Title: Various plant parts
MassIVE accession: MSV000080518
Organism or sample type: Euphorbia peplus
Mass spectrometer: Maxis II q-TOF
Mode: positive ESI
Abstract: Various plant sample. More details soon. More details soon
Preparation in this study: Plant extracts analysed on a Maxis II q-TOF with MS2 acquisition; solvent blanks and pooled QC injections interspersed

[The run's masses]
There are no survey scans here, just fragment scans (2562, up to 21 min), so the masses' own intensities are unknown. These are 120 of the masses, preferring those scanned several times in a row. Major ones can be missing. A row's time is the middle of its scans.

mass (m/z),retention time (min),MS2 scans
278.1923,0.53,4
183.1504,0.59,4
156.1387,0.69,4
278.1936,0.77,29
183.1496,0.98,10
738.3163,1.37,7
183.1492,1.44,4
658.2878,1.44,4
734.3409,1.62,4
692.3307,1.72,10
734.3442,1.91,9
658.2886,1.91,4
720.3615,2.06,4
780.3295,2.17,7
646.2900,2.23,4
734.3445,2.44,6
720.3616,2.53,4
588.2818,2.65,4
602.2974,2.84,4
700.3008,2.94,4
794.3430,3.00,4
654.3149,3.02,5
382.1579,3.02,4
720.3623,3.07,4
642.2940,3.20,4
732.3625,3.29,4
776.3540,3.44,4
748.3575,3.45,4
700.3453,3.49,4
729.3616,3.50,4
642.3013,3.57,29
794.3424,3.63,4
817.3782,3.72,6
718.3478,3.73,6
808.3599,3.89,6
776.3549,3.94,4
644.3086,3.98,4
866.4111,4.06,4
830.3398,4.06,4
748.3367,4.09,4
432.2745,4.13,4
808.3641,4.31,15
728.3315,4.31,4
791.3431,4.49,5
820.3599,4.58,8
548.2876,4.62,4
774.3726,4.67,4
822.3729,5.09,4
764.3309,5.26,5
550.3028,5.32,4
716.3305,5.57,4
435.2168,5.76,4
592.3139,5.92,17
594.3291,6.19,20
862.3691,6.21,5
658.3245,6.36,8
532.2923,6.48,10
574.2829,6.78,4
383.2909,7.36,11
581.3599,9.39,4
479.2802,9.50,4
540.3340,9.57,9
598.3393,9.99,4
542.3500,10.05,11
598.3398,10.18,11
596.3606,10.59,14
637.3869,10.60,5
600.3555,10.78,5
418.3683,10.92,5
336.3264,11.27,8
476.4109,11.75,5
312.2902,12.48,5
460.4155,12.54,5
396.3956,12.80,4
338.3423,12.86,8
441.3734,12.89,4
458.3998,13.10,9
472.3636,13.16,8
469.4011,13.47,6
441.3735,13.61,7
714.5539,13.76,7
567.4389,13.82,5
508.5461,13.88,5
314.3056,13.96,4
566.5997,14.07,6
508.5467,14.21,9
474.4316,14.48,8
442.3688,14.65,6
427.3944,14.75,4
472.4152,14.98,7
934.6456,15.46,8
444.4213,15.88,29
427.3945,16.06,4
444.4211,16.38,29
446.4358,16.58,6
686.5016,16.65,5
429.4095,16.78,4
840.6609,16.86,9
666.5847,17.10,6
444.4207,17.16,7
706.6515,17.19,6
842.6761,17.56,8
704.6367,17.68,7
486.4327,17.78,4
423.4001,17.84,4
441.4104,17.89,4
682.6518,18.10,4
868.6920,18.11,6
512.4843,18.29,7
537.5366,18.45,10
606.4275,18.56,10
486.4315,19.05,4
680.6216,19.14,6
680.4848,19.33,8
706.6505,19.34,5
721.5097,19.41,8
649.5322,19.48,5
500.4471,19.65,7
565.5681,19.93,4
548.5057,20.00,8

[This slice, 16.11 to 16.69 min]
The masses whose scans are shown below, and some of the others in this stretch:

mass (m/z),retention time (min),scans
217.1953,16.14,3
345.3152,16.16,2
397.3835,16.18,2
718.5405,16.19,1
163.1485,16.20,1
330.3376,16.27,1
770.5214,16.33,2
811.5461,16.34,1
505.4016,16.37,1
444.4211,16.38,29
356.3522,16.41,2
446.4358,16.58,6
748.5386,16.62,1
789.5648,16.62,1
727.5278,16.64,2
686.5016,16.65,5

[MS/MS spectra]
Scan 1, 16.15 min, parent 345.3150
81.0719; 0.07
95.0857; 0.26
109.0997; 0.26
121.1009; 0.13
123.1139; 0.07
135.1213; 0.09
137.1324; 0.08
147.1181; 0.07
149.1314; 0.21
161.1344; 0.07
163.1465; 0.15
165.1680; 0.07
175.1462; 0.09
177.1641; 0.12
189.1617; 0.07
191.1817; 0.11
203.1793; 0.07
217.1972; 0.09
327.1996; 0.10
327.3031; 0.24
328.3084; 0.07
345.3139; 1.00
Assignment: The ion is C24H41O+. Confidence 0.99.
Assigned peaks: 95.0857: C7H11+ | 109.0997: C8H13+ | 121.1009: C9H13+ | 137.1324: C10H17+ | 147.1181: C11H15+ | 149.1314: C11H17+ | 163.1465: C12H19+ | 175.1462: C13H19+ | 177.1641: C13H21+ | 189.1617: C14H21+ | 203.1793: C15H23+ | 327.3031: C24H39+ loss of H2O | 345.3139: C24H41O+ (precursor)

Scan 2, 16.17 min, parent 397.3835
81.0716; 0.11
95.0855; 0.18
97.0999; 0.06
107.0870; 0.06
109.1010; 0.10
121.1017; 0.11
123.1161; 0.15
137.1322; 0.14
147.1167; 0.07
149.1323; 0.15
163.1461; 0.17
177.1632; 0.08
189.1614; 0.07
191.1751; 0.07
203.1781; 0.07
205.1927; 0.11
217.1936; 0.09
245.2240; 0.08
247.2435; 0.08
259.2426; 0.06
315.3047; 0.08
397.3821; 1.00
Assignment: Ion formula probably C29H49+. This scan alone may not settle the call. Confidence 0.75.
Assigned peaks: 95.0855: C7H11+ | 97.0999: C7H13+ | 107.0870: C8H11+ | 109.1010: C8H13+ | 121.1017: C9H13+ | 123.1161: C9H15+ | 137.1322: C10H17+ | 147.1167: C11H15+ | 149.1323: C11H17+ | 163.1461: C12H19+ | 177.1632: C13H21+ | 189.1614: C14H21+ | 203.1781: C15H23+ | 205.1927: C15H25+ | 217.1936: C16H25+ | 245.2240: C18H29+ | 247.2435: C18H31+ | 259.2426: C19H31+ | 315.3047: C23H39+ loss of C6H10 | 397.3821: C29H49+ (precursor)

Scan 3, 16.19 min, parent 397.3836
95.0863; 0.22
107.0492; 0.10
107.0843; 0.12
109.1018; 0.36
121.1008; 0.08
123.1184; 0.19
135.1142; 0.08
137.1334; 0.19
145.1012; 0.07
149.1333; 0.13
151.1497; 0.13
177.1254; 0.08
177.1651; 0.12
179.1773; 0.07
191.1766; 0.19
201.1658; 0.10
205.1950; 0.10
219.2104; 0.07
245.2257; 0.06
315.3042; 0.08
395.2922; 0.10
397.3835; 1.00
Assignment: Ion formula probably C29H49+. This scan alone may not settle the call. Confidence 0.89.
Assigned peaks: 95.0863: C7H11+ | 107.0843: C8H11+ | 109.1018: C8H13+ | 121.1008: C9H13+ | 137.1334: C10H17+ | 145.1012: C11H13+ | 149.1333: C11H17+ | 177.1651: C13H21+ | 179.1773: C13H23+ | 191.1766: C14H23+ | 205.1950: C15H25+ | 219.2104: C16H27+ | 245.2257: C18H29+ | 315.3042: C23H39+ loss of C6H10 | 397.3835: C29H49+ (precursor)

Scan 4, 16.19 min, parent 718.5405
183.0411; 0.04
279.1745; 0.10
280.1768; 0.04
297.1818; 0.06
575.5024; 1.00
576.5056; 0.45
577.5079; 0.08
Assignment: Candidate ion formulas, none certain: C39H77NO8P+, score 0.22. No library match.

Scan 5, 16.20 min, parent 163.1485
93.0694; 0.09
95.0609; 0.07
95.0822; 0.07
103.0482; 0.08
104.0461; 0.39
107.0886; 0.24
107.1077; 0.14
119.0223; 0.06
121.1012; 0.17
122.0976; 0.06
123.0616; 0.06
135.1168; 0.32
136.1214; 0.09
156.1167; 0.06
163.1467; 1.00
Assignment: Ion formula probably C12H19+.

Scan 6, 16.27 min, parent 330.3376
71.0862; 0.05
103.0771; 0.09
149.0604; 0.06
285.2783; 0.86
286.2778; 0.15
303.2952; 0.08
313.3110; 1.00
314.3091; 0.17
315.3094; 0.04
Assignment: A weak lead: FA 18:0 ethyl ester, C20H40O2, [M+NH4]+. Confidence 0.51.
Assigned peaks: 71.0862: C5H11+ | 285.2783: C18H37O2+ loss of C2H7N | 313.3110: C20H41O2+ loss of NH3

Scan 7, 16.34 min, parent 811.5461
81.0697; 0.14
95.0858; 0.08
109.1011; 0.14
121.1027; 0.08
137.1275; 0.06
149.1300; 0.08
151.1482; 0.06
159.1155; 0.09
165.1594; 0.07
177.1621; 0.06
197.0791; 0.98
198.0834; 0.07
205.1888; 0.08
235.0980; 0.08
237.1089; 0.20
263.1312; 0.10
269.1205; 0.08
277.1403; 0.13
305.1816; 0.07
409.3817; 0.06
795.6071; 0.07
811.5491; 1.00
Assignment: Fragments with one fitting formula: 151.1482 C11H19+, 95.0858 C7H11+. No confident formula. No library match.

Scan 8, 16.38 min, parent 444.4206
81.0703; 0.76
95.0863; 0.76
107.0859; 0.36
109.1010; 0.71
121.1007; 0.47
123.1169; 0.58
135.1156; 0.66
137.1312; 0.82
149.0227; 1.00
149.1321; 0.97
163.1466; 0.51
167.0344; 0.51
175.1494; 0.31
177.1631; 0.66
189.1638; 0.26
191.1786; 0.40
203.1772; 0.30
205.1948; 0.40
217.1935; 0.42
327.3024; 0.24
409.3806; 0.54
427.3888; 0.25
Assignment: Ion C30H54NO+, likely [M+NH4]+ of C30H50O; structure open. Confidence 0.92.
Ranked candidates: 2,3-Oxidosqualene, CC(C)=CCCC(C)=CCCC(C)=CCCC=C(C)CCC=C(C)CCC1OC1(C)C as [M+NH4]+: 0.18 | C=CC(C)(O)CCC=C(C)CCC=C(C)CCC=C(C)CCC=C(C)CCC=C(C)C as [M+NH4]+: 0.04 | 12-hydroxysqualene, CC(C)=CCCC(C)=CCCC(C)=CCC(O)C=C(C)CCC=C(C)CCC=C(C)C as [M+NH4]+: 0.03 | CC(C)=CCCC(C)(O)C1CCC2(C)C1CCC1C3(C)CCC(N)C(C)(C)C3CCC12C as [M+H]+: 0.03 | not listed: 0.72
Assigned peaks: 81.0703: C6H9+ | 95.0863: C7H11+ | 107.0859: C8H11+ | 109.1010: C8H13+ | 121.1007: C9H13+ | 123.1169: C9H15+ | 135.1156: C10H15+ | 137.1312: C10H17+ | 149.1321: C11H17+ | 163.1466: C12H19+ | 175.1494: C13H19+ | 177.1631: C13H21+ | 189.1638: C14H21+ | 191.1786: C14H23+ | 203.1772: C15H23+ | 205.1948: C15H25+ | 217.1935: C16H25+ | 327.3024: C24H39+ | 409.3806: C30H49+ loss of H2O + NH3 | 427.3888: C30H51O+ loss of NH3

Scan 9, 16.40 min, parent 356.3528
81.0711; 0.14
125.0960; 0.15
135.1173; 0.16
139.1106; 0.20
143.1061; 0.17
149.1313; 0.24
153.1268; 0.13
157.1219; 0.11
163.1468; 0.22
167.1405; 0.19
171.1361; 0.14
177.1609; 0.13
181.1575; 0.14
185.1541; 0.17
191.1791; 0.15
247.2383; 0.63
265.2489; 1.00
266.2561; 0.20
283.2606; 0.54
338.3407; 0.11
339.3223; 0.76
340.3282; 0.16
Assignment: The ion is C22H46NO2+. Confidence 0.98. Class: Fatty Acyls.
Assigned peaks: 81.0711: C6H9+ | 125.0960: C8H13O+ | 135.1173: C10H15+ | 139.1106: C9H15O+ | 143.1061: C8H15O2+ | 149.1313: C11H17+ | 153.1268: C10H17O+ | 157.1219: C9H17O2+ | 163.1468: C12H19+ | 167.1405: C11H19O+ | 171.1361: C10H19O2+ | 181.1575: C12H21O+ | 185.1541: C11H21O2+ | 191.1791: C14H23+ | 283.2606: C18H35O2+ loss of C4H11N | 338.3407: C22H44NO+ loss of H2O | 339.3223: C22H43O2+ loss of NH3

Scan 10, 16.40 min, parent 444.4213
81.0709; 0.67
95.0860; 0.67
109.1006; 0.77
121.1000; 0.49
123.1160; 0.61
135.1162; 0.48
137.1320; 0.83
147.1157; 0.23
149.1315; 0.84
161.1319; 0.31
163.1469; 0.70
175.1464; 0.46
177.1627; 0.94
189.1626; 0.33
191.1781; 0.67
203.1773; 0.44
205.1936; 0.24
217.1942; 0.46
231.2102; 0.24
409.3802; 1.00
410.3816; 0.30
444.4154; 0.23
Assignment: Ion C30H54NO+, likely [M+NH4]+ of C30H50O; structure open. Confidence 0.86. Class: Prenol lipids.
Assigned peaks: 81.0709: C6H9+ | 95.0860: C7H11+ | 109.1006: C8H13+ | 121.1000: C9H13+ | 123.1160: C9H15+ | 135.1162: C10H15+ | 137.1320: C10H17+ | 147.1157: C11H15+ | 149.1315: C11H17+ | 161.1319: C12H17+ | 163.1469: C12H19+ | 175.1464: C13H19+ | 177.1627: C13H21+ | 189.1626: C14H21+ | 191.1781: C14H23+ | 203.1773: C15H23+ | 205.1936: C15H25+ | 217.1942: C16H25+ | 231.2102: C17H27+ | 409.3802: C30H49+ loss of H2O + NH3 | 444.4154: C30H54NO+ (precursor)

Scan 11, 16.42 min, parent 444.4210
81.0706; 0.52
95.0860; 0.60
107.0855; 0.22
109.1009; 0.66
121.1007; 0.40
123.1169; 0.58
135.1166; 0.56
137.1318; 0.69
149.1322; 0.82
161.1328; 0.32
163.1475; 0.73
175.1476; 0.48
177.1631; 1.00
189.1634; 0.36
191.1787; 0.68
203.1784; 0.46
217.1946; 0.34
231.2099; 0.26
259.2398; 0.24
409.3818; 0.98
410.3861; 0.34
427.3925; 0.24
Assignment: Ion C30H54NO+, likely [M+NH4]+ of C30H50O; structure open. Confidence 0.87. Class: Prenol lipids.
Assigned peaks: 81.0706: C6H9+ | 95.0860: C7H11+ | 107.0855: C8H11+ | 109.1009: C8H13+ | 121.1007: C9H13+ | 123.1169: C9H15+ | 135.1166: C10H15+ | 137.1318: C10H17+ | 149.1322: C11H17+ | 161.1328: C12H17+ | 163.1475: C12H19+ | 175.1476: C13H19+ | 177.1631: C13H21+ | 189.1634: C14H21+ | 191.1787: C14H23+ | 203.1784: C15H23+ | 217.1946: C16H25+ | 231.2099: C17H27+ | 259.2398: C19H31+ | 409.3818: C30H49+ loss of H2O + NH3 | 427.3925: C30H51O+ loss of NH3

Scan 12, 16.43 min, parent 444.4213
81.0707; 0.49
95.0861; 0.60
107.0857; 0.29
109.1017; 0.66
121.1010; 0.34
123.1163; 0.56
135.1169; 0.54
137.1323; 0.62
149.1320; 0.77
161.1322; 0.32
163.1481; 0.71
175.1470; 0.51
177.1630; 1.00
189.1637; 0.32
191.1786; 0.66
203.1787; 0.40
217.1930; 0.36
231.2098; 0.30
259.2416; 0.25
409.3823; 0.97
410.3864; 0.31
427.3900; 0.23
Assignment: Ion C30H54NO+, likely [M+NH4]+ of C30H50O; structure open. Confidence 0.86. Class: Prenol lipids.
Assigned peaks: 81.0707: C6H9+ | 95.0861: C7H11+ | 107.0857: C8H11+ | 109.1017: C8H13+ | 121.1010: C9H13+ | 123.1163: C9H15+ | 135.1169: C10H15+ | 137.1323: C10H17+ | 149.1320: C11H17+ | 161.1322: C12H17+ | 163.1481: C12H19+ | 175.1470: C13H19+ | 177.1630: C13H21+ | 189.1637: C14H21+ | 191.1786: C14H23+ | 203.1787: C15H23+ | 217.1930: C16H25+ | 231.2098: C17H27+ | 259.2416: C19H31+ | 409.3823: C30H49+ loss of H2O + NH3 | 427.3900: C30H51O+ loss of NH3

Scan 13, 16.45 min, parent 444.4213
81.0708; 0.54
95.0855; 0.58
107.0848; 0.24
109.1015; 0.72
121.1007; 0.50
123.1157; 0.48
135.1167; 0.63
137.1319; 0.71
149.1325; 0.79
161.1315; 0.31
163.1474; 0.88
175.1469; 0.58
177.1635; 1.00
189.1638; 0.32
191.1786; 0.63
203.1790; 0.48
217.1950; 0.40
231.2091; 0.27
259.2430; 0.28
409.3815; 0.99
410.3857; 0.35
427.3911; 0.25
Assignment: Ion C30H54NO+, likely [M+NH4]+ of C30H50O; structure open. Confidence 0.87. Class: Prenol lipids.
Assigned peaks: 81.0708: C6H9+ | 95.0855: C7H11+ | 107.0848: C8H11+ | 109.1015: C8H13+ | 121.1007: C9H13+ | 123.1157: C9H15+ | 135.1167: C10H15+ | 137.1319: C10H17+ | 149.1325: C11H17+ | 161.1315: C12H17+ | 163.1474: C12H19+ | 175.1469: C13H19+ | 177.1635: C13H21+ | 189.1638: C14H21+ | 191.1786: C14H23+ | 203.1790: C15H23+ | 217.1950: C16H25+ | 231.2091: C17H27+ | 259.2430: C19H31+ | 409.3815: C30H49+ loss of H2O + NH3 | 427.3911: C30H51O+ loss of NH3

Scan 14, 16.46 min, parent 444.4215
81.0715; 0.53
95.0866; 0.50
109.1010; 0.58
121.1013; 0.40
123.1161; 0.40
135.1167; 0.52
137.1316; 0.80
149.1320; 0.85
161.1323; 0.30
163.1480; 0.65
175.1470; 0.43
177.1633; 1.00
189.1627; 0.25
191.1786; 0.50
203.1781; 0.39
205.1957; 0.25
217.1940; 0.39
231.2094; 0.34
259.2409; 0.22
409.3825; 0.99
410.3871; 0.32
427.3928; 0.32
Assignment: Ion C30H54NO+, likely [M+NH4]+ of C30H50O; structure open. Confidence 0.87. Class: Prenol lipids.
Assigned peaks: 81.0715: C6H9+ | 95.0866: C7H11+ | 109.1010: C8H13+ | 121.1013: C9H13+ | 123.1161: C9H15+ | 135.1167: C10H15+ | 137.1316: C10H17+ | 149.1320: C11H17+ | 161.1323: C12H17+ | 163.1480: C12H19+ | 175.1470: C13H19+ | 177.1633: C13H21+ | 189.1627: C14H21+ | 191.1786: C14H23+ | 203.1781: C15H23+ | 205.1957: C15H25+ | 217.1940: C16H25+ | 231.2094: C17H27+ | 259.2409: C19H31+ | 409.3825: C30H49+ loss of H2O + NH3 | 427.3928: C30H51O+ loss of NH3

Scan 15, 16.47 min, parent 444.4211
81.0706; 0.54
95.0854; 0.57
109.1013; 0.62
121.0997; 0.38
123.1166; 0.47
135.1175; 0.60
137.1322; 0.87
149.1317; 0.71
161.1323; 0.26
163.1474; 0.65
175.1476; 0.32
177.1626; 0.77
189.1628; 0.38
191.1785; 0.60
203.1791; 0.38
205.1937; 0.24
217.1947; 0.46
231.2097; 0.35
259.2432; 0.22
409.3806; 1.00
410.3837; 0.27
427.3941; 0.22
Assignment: Ion C30H54NO+, likely [M+NH4]+ of C30H50O; structure open. Confidence 0.87. Class: Prenol lipids.
Assigned peaks: 81.0706: C6H9+ | 95.0854: C7H11+ | 109.1013: C8H13+ | 121.0997: C9H13+ | 123.1166: C9H15+ | 135.1175: C10H15+ | 137.1322: C10H17+ | 149.1317: C11H17+ | 161.1323: C12H17+ | 163.1474: C12H19+ | 175.1476: C13H19+ | 177.1626: C13H21+ | 189.1628: C14H21+ | 191.1785: C14H23+ | 203.1791: C15H23+ | 205.1937: C15H25+ | 217.1947: C16H25+ | 231.2097: C17H27+ | 259.2432: C19H31+ | 409.3806: C30H49+ loss of H2O + NH3 | 427.3941: C30H51O+ loss of NH3

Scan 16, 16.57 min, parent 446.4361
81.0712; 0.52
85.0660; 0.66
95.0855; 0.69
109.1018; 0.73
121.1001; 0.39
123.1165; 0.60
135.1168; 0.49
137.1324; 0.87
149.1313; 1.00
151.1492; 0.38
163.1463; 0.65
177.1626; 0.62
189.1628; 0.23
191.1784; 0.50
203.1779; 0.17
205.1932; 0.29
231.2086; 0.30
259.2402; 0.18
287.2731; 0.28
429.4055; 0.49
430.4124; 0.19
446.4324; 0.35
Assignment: Ion C30H56NO+, likely [M+NH4]+ of C30H52O; structure open. Confidence 0.82.
Assigned peaks: 81.0712: C6H9+ | 85.0660: C5H9O+ | 95.0855: C7H11+ | 109.1018: C8H13+ | 121.1001: C9H13+ | 123.1165: C9H15+ | 135.1168: C10H15+ | 137.1324: C10H17+ | 149.1313: C11H17+ | 151.1492: C11H19+ | 163.1463: C12H19+ | 177.1626: C13H21+ | 189.1628: C14H21+ | 191.1784: C14H23+ | 203.1779: C15H23+ | 205.1932: C15H25+ | 231.2086: C17H27+ | 259.2402: C19H31+ | 287.2731: C21H35+ | 429.4055: C30H53O+ loss of NH3 | 446.4324: C30H56NO+ (precursor)

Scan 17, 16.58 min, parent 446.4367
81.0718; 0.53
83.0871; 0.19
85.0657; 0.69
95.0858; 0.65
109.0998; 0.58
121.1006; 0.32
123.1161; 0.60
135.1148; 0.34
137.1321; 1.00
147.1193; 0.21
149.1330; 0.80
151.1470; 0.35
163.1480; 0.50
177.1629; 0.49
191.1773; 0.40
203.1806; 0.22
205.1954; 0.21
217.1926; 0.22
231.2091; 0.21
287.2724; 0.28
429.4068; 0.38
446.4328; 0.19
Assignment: Ion C30H56NO+, likely [M+NH4]+ of C30H52O; structure open. Confidence 0.82.
Assigned peaks: 83.0871: C6H11+ | 85.0657: C5H9O+ | 95.0858: C7H11+ | 109.0998: C8H13+ | 121.1006: C9H13+ | 123.1161: C9H15+ | 135.1148: C10H15+ | 137.1321: C10H17+ | 149.1330: C11H17+ | 151.1470: C11H19+ | 163.1480: C12H19+ | 177.1629: C13H21+ | 191.1773: C14H23+ | 203.1806: C15H23+ | 205.1954: C15H25+ | 217.1926: C16H25+ | 231.2091: C17H27+ | 287.2724: C21H35+ | 429.4068: C30H53O+ loss of NH3 | 446.4328: C30H56NO+ (precursor)

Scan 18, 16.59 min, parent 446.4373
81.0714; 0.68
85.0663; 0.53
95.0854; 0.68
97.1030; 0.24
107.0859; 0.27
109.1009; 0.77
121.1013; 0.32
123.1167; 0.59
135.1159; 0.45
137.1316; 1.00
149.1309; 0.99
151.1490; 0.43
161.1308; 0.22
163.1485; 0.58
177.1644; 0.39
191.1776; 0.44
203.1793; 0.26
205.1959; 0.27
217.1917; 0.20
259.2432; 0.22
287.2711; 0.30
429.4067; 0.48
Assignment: Ion C30H56NO+, likely [M+NH4]+ of C30H52O; structure open. Confidence 0.82.
Assigned peaks: 81.0714: C6H9+ | 85.0663: C5H9O+ | 95.0854: C7H11+ | 107.0859: C8H11+ | 109.1009: C8H13+ | 121.1013: C9H13+ | 123.1167: C9H15+ | 135.1159: C10H15+ | 137.1316: C10H17+ | 149.1309: C11H17+ | 151.1490: C11H19+ | 161.1308: C12H17+ | 163.1485: C12H19+ | 177.1644: C13H21+ | 191.1776: C14H23+ | 203.1793: C15H23+ | 205.1959: C15H25+ | 259.2432: C19H31+ | 287.2711: C21H35+ | 429.4067: C30H53O+ loss of NH3

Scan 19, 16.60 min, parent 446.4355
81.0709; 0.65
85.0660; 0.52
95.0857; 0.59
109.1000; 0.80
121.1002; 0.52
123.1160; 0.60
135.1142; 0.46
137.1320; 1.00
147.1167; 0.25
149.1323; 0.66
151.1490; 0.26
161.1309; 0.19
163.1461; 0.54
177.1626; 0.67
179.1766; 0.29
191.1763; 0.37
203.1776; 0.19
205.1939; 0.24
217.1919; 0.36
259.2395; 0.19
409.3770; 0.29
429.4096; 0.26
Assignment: Ion C30H56NO+, likely [M+NH4]+ of C30H52O; structure open. Confidence 0.82.
Assigned peaks: 81.0709: C6H9+ | 85.0660: C5H9O+ | 95.0857: C7H11+ | 109.1000: C8H13+ | 121.1002: C9H13+ | 123.1160: C9H15+ | 137.1320: C10H17+ | 147.1167: C11H15+ | 149.1323: C11H17+ | 151.1490: C11H19+ | 161.1309: C12H17+ | 163.1461: C12H19+ | 177.1626: C13H21+ | 203.1776: C15H23+ | 205.1939: C15H25+ | 217.1919: C16H25+ | 259.2395: C19H31+ | 429.4096: C30H53O+ loss of NH3

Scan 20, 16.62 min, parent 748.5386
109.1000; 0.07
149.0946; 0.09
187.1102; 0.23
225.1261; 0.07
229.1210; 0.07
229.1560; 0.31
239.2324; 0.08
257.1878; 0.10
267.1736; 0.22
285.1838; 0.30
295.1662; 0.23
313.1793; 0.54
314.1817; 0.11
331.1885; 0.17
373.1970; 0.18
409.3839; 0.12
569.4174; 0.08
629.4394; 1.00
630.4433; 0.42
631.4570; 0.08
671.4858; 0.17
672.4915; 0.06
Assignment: Candidate ion formulas, none certain: C43H74NO9+, score 0.12. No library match.

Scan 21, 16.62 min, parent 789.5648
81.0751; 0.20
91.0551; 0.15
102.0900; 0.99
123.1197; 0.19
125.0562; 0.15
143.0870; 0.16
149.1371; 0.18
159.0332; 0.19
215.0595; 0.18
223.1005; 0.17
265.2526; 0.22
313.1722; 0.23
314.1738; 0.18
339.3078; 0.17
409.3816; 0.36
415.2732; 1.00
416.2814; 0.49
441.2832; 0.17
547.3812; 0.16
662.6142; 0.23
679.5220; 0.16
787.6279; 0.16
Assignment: Ion formula probably C48H78NaO7+. This ion alone may not settle the call.

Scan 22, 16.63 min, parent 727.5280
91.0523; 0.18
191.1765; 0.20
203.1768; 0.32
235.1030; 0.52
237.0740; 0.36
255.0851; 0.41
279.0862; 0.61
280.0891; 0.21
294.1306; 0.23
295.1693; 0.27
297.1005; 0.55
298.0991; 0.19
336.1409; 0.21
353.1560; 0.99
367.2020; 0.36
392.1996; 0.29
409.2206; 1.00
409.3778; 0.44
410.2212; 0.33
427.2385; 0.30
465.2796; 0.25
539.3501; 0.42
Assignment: Ion formula probably C43H71N2O7+. This ion alone may not settle the call. Confidence 0.77.
Assigned peaks: 91.0523: C7H7+ | 191.1765: C9H23N2O2+ | 237.0740: C12H13O5+ | 255.0851: C12H15O6+ | 279.0862: C14H15O6+ | 294.1306: C15H20NO5+ | 295.1693: C20H23O2+ | 297.1005: C20H13N2O+ | 392.1996: C28H26NO+ | 409.2206: C22H33O7+ | 427.2385: C21H35N2O7+ | 465.2796: C26H41O7+ | 539.3501: C32H47N2O5+

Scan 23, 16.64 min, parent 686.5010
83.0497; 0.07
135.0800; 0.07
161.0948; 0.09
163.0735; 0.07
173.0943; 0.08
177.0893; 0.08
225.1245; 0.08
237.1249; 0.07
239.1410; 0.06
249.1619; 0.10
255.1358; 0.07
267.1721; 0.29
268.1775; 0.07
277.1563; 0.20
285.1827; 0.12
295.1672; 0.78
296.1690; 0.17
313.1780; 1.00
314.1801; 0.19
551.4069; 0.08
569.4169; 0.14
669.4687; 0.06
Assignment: Ion C41H68NO7+, likely [M+NH4]+ of C41H64O7; structure open. Confidence 0.99. Class: Prenol lipids.
Assigned peaks: 83.0497: C5H7O+ | 135.0800: C9H11O+ | 161.0948: C11H13O+ | 163.0735: C10H11O2+ | 173.0943: C12H13O+ | 177.0893: C11H13O2+ | 225.1245: C16H17O+ | 237.1249: C17H17O+ | 239.1410: C17H19O+ | 249.1619: C19H21+ | 255.1358: C17H19O2+ | 267.1721: C19H23O+ | 277.1563: C20H21O+ | 285.1827: C19H25O2+ | 295.1672: C20H23O2+ | 313.1780: C20H25O3+ | 551.4069: C36H55O4+ | 569.4169: C36H57O5+ | 669.4687: C41H65O7+ loss of NH3

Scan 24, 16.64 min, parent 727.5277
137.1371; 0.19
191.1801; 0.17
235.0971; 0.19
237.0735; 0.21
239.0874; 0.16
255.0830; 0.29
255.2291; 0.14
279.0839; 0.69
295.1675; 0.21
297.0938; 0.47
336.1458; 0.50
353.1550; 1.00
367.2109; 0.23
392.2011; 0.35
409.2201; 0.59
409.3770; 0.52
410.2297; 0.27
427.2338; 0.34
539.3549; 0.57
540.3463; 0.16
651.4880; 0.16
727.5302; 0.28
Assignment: Ion formula probably C43H71N2O7+. This ion alone may not settle the call. Confidence 0.86.
Assigned peaks: 191.1801: C14H23+ | 235.0971: C13H15O4+ | 255.0830: C12H15O6+ | 255.2291: C16H31O2+ | 279.0839: C14H15O6+ | 297.0938: C14H17O7+ | 367.2109: C20H31O6+ | 409.2201: C22H33O7+ | 410.2297: C25H32NO4+ | 651.4880: C37H67N2O7+ loss of C6H4 | 727.5302: C43H71N2O7+ (precursor)

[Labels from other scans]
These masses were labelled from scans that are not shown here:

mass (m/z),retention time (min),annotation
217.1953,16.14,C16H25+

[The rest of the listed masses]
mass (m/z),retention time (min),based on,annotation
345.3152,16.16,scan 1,C24H41O+
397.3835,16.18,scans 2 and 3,tentatively C29H49+
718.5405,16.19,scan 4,unknown
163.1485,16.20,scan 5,tentatively C12H19+
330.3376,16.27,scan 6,"tentatively FA 18:0 ethyl ester, C20H40O2 [M+NH4]+"
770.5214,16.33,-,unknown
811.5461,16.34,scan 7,unknown
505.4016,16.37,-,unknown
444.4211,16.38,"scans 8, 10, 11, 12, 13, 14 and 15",probably C30H50O [M+NH4]+
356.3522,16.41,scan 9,C22H46NO2+
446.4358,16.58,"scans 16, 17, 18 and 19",probably C30H52O [M+NH4]+
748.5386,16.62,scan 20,unknown
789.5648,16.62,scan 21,tentatively C48H78NaO7+
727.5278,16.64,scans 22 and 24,tentatively C43H71N2O7+
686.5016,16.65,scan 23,probably C41H64O7 [M+NH4]+